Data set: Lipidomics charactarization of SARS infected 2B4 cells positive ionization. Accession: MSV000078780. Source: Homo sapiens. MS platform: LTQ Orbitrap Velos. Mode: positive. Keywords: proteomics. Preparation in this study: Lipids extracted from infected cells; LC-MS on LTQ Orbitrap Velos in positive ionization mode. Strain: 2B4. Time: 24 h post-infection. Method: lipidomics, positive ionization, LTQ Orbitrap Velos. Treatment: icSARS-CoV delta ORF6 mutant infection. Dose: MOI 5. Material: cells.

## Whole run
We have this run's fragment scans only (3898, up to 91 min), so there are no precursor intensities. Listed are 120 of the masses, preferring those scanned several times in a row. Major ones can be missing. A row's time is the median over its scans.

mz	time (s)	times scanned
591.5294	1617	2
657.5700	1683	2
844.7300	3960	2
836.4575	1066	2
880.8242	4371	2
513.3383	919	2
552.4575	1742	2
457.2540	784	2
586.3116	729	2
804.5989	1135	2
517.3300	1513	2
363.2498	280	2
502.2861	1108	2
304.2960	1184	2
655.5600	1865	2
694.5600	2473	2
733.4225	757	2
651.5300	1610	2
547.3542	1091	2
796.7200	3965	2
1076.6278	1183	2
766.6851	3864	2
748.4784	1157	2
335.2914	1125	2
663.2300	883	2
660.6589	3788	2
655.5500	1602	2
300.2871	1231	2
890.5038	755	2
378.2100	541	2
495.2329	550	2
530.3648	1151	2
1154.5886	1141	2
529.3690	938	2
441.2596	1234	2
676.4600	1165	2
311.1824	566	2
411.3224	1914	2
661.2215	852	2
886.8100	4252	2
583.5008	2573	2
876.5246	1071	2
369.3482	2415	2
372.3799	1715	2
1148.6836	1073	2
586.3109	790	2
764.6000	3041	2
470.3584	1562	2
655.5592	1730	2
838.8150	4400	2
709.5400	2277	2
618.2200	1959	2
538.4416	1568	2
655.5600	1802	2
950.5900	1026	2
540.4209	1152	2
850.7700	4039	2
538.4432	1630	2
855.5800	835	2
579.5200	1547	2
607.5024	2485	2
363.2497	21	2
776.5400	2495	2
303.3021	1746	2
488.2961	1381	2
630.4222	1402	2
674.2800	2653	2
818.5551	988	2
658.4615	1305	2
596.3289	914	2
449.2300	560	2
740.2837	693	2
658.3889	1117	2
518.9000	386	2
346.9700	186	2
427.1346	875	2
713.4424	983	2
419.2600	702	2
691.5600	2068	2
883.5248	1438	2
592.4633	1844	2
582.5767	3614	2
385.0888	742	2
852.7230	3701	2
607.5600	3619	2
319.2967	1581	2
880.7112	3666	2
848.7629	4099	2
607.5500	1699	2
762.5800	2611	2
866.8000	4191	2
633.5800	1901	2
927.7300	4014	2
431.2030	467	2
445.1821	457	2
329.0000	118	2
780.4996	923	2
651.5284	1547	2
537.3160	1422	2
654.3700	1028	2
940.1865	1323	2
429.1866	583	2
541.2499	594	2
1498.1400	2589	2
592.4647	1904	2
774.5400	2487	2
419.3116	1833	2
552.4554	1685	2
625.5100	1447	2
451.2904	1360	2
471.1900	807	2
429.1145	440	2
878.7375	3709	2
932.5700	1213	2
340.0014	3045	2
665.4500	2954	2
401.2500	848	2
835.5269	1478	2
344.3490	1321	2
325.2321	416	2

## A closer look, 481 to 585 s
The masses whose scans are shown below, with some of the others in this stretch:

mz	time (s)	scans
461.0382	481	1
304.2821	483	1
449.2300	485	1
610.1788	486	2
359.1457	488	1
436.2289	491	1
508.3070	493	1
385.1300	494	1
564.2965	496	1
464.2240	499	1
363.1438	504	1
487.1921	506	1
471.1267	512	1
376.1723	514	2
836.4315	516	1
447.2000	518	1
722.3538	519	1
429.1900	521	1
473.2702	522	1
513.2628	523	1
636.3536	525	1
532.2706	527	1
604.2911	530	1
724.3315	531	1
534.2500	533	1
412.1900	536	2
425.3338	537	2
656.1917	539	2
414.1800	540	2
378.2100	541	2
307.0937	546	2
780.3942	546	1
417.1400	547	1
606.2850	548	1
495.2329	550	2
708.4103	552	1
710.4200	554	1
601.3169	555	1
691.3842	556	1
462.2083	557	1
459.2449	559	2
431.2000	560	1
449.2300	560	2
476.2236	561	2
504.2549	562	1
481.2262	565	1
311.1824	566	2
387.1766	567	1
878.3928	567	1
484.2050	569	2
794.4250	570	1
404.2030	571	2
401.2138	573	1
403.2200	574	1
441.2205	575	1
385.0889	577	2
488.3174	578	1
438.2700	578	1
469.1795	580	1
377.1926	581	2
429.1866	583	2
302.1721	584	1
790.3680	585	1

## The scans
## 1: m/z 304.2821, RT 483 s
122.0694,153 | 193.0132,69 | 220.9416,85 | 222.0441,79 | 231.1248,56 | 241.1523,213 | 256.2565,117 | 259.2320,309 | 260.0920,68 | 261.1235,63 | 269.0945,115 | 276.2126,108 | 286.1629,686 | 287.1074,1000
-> Ion formula C17H38NO3+; adduct and structure open. A better scan would help confirm this. Some main peaks are unassigned, so the spectrum may be mixed.

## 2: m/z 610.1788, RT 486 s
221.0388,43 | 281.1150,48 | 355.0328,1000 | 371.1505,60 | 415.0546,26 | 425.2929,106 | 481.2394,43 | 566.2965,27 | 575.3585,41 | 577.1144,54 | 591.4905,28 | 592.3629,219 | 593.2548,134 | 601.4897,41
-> Reads as siloxane background ion. A better scan would help confirm this.

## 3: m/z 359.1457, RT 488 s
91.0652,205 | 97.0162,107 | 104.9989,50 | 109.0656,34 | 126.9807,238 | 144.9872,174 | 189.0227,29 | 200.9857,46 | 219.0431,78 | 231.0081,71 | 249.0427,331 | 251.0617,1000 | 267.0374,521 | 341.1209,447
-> Ion formula probably C20H23O6+. A better scan would help confirm this. Some main peaks are unassigned, so the spectrum may be mixed.

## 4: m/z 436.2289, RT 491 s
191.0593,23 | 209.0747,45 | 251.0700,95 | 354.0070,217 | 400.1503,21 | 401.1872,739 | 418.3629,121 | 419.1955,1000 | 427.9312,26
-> Ion formula probably C23H34NO7+.

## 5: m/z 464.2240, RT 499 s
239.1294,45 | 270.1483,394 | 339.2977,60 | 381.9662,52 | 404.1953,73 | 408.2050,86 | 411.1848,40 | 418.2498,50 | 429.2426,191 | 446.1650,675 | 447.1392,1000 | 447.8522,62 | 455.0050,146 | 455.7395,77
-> Ion formula probably C24H34NO8+. A better scan would help confirm this. Some main peaks are unassigned, so the spectrum may be mixed.

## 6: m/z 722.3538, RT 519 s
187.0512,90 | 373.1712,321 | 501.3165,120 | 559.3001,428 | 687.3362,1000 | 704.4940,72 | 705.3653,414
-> Ion formula probably C33H56NO16+. A better scan would help confirm this. Some main peaks are unassigned, so the spectrum may be mixed.

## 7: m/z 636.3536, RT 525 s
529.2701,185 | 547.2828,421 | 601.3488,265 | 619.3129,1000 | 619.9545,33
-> Ion formula C30H54NO13+; adduct and structure open. A better scan would help confirm this. Some main peaks are unassigned, so the spectrum may be mixed.

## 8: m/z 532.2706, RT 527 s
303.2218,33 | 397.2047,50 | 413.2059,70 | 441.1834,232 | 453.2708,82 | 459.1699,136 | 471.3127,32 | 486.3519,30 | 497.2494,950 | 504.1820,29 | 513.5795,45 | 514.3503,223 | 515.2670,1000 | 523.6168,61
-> Ion formula probably C25H42NO11+. This ion alone may not settle the call. Some main peaks are unassigned, so the spectrum may be mixed.

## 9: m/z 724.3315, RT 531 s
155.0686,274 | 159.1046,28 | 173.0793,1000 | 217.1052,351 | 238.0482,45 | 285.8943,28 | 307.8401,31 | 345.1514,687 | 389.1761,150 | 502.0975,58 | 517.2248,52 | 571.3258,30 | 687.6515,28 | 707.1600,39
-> Ion C32H54NO17+, likely [M+NH4]+ of C32H50O17; structure open.
Peak assignments:
  155.0686 C8H11O3+
  173.0793 C8H13O4+
  217.1052 C10H17O5+
  238.0482 C14H8NO3+
  345.1514 C16H25O8+
  517.2248 C24H37O12+

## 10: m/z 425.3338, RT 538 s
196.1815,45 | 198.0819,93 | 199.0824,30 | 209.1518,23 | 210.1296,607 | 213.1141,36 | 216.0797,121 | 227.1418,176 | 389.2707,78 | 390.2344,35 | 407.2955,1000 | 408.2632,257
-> Ion formula probably C24H45N2O4+. A better scan would help confirm this. Some main peaks are unassigned, so the spectrum may be mixed.

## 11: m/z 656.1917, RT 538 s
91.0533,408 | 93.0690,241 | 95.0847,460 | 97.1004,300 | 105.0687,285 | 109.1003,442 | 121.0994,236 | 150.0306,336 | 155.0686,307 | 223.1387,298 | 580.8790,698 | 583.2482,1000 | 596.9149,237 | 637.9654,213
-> Ion formula probably C32H34NO14+. A better scan would help confirm this.
Peak assignments:
  91.0533 C7H7+
  93.0690 C7H9+
  95.0847 C7H11+
  97.1004 C7H13+
  105.0687 C8H9+
  109.1003 C8H13+
  121.0994 C9H13+
  150.0306 C8H6O3+•
  155.0686 C8H11O3+

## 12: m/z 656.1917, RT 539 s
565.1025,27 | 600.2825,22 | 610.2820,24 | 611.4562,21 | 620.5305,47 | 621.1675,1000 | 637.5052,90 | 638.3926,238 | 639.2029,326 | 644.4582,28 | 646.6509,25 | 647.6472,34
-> Ion formula probably C32H34NO14+. A better scan would help confirm this. Some main peaks are unassigned, so the spectrum may be mixed.

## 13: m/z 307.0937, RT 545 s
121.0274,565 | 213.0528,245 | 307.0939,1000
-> Ion C19H15O4+, likely [M+H]+ of C19H14O4; structure open. Class: Benzene and substituted derivatives.
Peak assignments:
  121.0274 C7H5O2+
  213.0528 C13H9O3+
  307.0939 C19H15O4+ (precursor)
Chance of each structure for C19H14O4 [M+H]+:
  O=C(c1ccc(O)cc1)c1ccc(O)cc1-c1ccc(O)cc1 0.16
  [4-(4-hydroxyphenoxy)phenyl]-(4-hydroxyphenyl)methanone, O=C(c1ccc(O)cc1)c1ccc(Oc2ccc(O)cc2)cc1 0.04
  other 0.80

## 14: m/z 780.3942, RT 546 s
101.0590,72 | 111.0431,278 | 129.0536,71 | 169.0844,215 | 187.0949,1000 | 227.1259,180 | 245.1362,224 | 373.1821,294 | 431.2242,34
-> Ion C36H62NO17+, likely [M+NH4]+ of C36H58O17; structure open.
Peak assignments:
  101.0590 C5H9O2+
  111.0431 C6H7O2+
  129.0536 C6H9O3+
  169.0844 C9H13O3+
  187.0949 C9H15O4+
  227.1259 C12H19O4+
  245.1362 C12H21O5+
  373.1821 C18H29O8+

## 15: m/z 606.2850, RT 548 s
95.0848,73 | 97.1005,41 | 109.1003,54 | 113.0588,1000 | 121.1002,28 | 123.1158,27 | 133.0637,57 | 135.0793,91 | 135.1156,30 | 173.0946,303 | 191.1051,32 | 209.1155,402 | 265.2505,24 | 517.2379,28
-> Ion C31H44NO11+, likely [M+NH4]+ of C31H40O11; structure open. Class: Benzene and substituted derivatives.
Peak assignments:
  95.0848 C7H11+
  97.1005 C7H13+
  109.1003 C8H13+
  113.0588 C6H9O2+
  133.0637 C9H9O+
  135.0793 C9H11O+
  173.0946 C12H13O+
  209.1155 C12H17O3+

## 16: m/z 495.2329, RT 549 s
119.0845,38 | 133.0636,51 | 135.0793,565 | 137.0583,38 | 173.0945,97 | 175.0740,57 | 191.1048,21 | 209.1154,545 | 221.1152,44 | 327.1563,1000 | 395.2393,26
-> Ion formula C29H35O7+; adduct and structure open. Class: Benzene and substituted derivatives.
Peak assignments:
  133.0636 C9H9O+
  135.0793 C9H11O+
  173.0945 C12H13O+
  175.0740 C11H11O2+
  209.1154 C12H17O3+
  221.1152 C13H17O3+
  327.1563 C20H23O4+

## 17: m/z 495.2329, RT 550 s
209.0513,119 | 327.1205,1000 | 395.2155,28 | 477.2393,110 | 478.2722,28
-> Ion C29H35O7+, likely [M+H]+ of C29H34O7; structure open. Class: Benzene and substituted derivatives. A better scan would help confirm this.
Peak assignments:
  327.1205 C19H19O5+
Chance of each structure for C29H34O7 [M+H]+:
  CC(=O)c1ccc(OCC(O)COc2ccc(C(C)(C)c3ccc(OCC(O)CO)cc3)cc2)cc1 (in silico) 0.17
  other 0.83

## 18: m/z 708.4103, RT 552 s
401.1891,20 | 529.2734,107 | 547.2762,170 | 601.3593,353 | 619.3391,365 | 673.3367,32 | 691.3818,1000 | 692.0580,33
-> Ion formula C34H62NO14+; adduct and structure open. A better scan would help confirm this.

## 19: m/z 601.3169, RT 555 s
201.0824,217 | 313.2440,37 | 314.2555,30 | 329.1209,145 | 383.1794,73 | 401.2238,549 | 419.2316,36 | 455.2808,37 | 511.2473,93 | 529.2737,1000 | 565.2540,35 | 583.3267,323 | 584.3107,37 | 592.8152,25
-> Likely (AA-BD)3 cyclic, O=C1CCCCC(=O)OCCCCOC(=O)CCCCC(=O)OCCCCOC(=O)CCCCC(=O)OCCCCO1 (C30H48O12, [M+H]+). Class: Carboxylic acids and derivatives. A better scan would help confirm this.
Peak assignments:
  329.1209 C15H21O8+
  529.2737 C30H41O8+
Chance of each structure for C30H48O12 [M+H]+:
  (AA-BD)3 cyclic, O=C1CCCCC(=O)OCCCCOC(=O)CCCCC(=O)OCCCCOC(=O)CCCCC(=O)OCCCCO1 0.75
  other 0.25

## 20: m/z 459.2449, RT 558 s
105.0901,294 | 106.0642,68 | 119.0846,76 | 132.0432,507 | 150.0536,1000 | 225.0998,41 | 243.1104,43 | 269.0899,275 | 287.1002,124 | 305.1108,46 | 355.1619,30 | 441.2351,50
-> Ion C25H35N2O6+, likely [M+H]+ of C25H34N2O6; structure open. Class: Benzene and substituted derivatives.
Peak assignments:
  105.0901 C5H13O2+
  106.0642 C7H8N+
  119.0846 C9H11+
  132.0432 C8H6NO+
  150.0536 C8H8NO2+
  225.0998 C14H13N2O+
  243.1104 C14H15N2O2+
  269.0899 C15H13N2O3+
  287.1002 C15H15N2O4+
  305.1108 C15H17N2O5+
  441.2351 C25H33N2O5+
Chance of each structure for C25H34N2O6 [M+H]+:
  CC(C)(CO)COC(=O)Nc1ccc(Cc2ccc(NC(=O)OCC(C)(C)CO)cc2)cc1 (in silico) 0.09
  O=C(Nc1ccc(Cc2ccc(NC(=O)OCCCCCO)cc2)cc1)OCCCCCO (in silico) 0.03
  other 0.88

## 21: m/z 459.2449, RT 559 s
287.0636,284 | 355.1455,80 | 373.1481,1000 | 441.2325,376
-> Ion C25H35N2O6+, likely [M+H]+ of C25H34N2O6; structure open. Class: Benzene and substituted derivatives. A better scan would help confirm this.
Peak assignments:
  287.0636 C14H11N2O5+
  373.1481 C20H23NO6+•
Chance of each structure for C25H34N2O6 [M+H]+:
  CC(C)(CO)COC(=O)Nc1ccc(Cc2ccc(NC(=O)OCC(C)(C)CO)cc2)cc1 (in silico) 0.08
  O=C(Nc1ccc(Cc2ccc(NC(=O)OCCCCCO)cc2)cc1)OCCCCCO (in silico) 0.03
  other 0.89

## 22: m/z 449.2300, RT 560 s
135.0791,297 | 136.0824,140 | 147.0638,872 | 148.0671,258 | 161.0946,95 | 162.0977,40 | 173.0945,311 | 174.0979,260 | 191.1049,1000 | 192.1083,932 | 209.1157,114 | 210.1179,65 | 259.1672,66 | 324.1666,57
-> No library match. No formula scored well. By mass alone: 147.0638 C6H11O4+, 135.0791 C9H11O+.

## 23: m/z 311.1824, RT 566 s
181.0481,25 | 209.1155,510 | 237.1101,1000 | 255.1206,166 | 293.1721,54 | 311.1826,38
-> Ion formula probably C17H27O5+.
Peak assignments:
  209.1155 C12H17O3+
  237.1101 C13H17O4+
  255.1206 C13H19O5+
  293.1721 C17H25O4+
  311.1826 C17H27O5+ (precursor)

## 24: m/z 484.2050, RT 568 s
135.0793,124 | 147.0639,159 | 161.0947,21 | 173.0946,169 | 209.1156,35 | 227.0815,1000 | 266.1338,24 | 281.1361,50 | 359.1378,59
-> Tentatively CC1CC(=O)NN=C1c1ccc(NCC(C)(C)NCC(O)COc2cc(Cl)ccc2C#N)cc1 (C25H30ClN5O3, [M+H]+). A better scan would help confirm this.
Peak assignments:
  135.0793 C9H11O+
  173.0946 C12H13O+
  227.0815 C12H16ClO2+
  281.1361 C10H22ClN4O3+
  359.1378 C21H24ClO3+
Chance of each structure for C25H30ClN5O3 [M+H]+:
  CC1CC(=O)NN=C1c1ccc(NCC(C)(C)NCC(O)COc2cc(Cl)ccc2C#N)cc1 0.57
  other 0.43

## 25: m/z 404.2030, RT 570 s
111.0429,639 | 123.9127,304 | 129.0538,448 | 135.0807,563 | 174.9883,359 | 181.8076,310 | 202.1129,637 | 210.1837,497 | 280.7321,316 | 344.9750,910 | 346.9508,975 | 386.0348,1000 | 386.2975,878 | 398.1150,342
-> Ion formula probably C22H30NO6+. A better scan would help confirm this.

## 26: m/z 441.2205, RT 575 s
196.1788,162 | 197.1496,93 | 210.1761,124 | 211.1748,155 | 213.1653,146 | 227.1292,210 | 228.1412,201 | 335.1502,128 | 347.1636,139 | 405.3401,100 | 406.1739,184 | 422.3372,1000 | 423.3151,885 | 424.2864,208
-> Ion formula probably C24H34NaO6+. A better scan would help confirm this.

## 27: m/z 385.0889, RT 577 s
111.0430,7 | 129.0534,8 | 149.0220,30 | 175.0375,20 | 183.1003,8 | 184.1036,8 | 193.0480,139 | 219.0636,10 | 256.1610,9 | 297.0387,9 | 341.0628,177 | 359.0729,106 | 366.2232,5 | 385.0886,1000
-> Ion formula probably C20H17O8+.
Peak assignments:
  111.0430 C6H7O2+
  129.0534 C6H9O3+
  149.0220 C8H5O3+
  175.0375 C10H7O3+
  193.0480 C10H9O4+
  219.0636 C12H11O4+
  341.0628 C18H13O7+
  359.0729 C18H15O8+
  385.0886 C20H17O8+ (precursor)

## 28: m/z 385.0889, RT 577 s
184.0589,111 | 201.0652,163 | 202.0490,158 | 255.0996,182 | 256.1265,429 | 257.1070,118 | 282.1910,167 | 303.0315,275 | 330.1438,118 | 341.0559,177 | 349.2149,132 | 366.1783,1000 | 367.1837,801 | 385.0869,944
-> Ion formula probably C20H17O8+. A better scan would help confirm this. Some main peaks are unassigned, so the spectrum may be mixed.

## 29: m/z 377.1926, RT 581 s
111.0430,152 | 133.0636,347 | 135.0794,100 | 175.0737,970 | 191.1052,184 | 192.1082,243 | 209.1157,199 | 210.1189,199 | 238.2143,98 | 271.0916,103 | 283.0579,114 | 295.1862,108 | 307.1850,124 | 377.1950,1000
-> Ion formula probably C21H29O6+.
Peak assignments:
  111.0430 C6H7O2+
  133.0636 C9H9O+
  135.0794 C9H11O+
  175.0737 C11H11O2+
  191.1052 C12H15O2+
  209.1157 C12H17O3+
  377.1950 C21H29O6+ (precursor)

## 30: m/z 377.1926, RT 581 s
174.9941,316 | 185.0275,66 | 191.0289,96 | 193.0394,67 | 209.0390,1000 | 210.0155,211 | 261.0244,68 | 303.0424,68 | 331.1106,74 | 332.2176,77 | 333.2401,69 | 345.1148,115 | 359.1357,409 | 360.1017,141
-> Ion formula probably C21H29O6+. A better scan would help confirm this. Some main peaks are unassigned, so the spectrum may be mixed.

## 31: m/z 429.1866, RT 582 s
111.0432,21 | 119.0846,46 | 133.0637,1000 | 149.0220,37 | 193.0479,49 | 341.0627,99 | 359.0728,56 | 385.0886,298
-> Ion C24H29O7+, likely [M+H]+ of C24H28O7; structure open.
Peak assignments:
  119.0846 C9H11+
  133.0637 C9H9O+
  193.0479 C10H9O4+

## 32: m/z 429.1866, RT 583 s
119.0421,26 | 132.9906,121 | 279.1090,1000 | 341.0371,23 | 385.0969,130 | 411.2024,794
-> Ion formula probably C24H29O7+. A better scan would help confirm this. Some main peaks are unassigned, so the spectrum may be mixed.

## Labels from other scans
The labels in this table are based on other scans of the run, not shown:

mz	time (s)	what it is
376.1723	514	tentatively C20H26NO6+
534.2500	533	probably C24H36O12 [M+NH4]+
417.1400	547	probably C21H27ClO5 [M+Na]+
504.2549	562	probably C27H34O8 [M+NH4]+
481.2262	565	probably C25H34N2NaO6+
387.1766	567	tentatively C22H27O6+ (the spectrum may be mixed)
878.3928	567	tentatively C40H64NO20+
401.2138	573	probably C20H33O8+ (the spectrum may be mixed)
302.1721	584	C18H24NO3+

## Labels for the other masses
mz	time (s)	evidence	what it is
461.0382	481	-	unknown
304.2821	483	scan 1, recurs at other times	probably C17H38NO3+ (the spectrum may be mixed) (perhaps background, or a peak's tail)
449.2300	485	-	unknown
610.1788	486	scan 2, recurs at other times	probably a siloxane background ion (perhaps background, or a peak's tail)
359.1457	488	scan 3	tentatively C20H23O6+ (the spectrum may be mixed)
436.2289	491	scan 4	tentatively C23H34NO7+
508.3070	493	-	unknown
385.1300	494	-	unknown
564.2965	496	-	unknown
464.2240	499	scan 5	tentatively C24H34NO8+ (the spectrum may be mixed)
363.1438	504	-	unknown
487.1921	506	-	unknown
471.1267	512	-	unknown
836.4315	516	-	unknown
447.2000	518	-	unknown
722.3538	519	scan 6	tentatively C33H56NO16+ (the spectrum may be mixed)
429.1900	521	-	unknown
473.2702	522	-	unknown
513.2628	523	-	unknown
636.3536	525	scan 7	probably C30H54NO13+ (the spectrum may be mixed)
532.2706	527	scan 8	tentatively C25H42NO11+ (the spectrum may be mixed)
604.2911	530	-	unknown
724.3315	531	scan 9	probably C32H50O17 [M+NH4]+
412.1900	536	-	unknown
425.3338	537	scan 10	tentatively C24H45N2O4+ (the spectrum may be mixed)
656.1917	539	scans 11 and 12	tentatively C32H34NO14+
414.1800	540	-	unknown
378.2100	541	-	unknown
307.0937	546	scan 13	probably C19H14O4 [M+H]+
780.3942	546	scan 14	probably C36H58O17 [M+NH4]+
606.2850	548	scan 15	probably C31H40O11 [M+NH4]+
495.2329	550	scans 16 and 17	probably C29H34O7 [M+H]+
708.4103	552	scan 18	probably C34H62NO14+
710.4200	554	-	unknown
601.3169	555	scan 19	likely (AA-BD)3 cyclic, C30H48O12 [M+H]+, usually a lab contaminant
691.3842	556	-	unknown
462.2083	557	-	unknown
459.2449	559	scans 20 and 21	probably C25H34N2O6 [M+H]+
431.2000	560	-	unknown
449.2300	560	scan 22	unknown
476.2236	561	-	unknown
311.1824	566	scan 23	tentatively C17H27O5+
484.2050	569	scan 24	tentatively CC1CC(=O)NN=C1c1ccc(NCC(C)(C)NCC(O)COc2cc(Cl)ccc2C#N)cc1, C25H30ClN5O3 [M+H]+
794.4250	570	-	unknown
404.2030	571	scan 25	tentatively C22H30NO6+
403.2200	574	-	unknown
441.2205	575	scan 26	tentatively C24H34NaO6+
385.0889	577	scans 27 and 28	tentatively C20H17O8+
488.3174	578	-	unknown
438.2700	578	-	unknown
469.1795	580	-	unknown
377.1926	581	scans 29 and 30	tentatively C21H29O6+
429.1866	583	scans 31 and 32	probably C24H28O7 [M+H]+
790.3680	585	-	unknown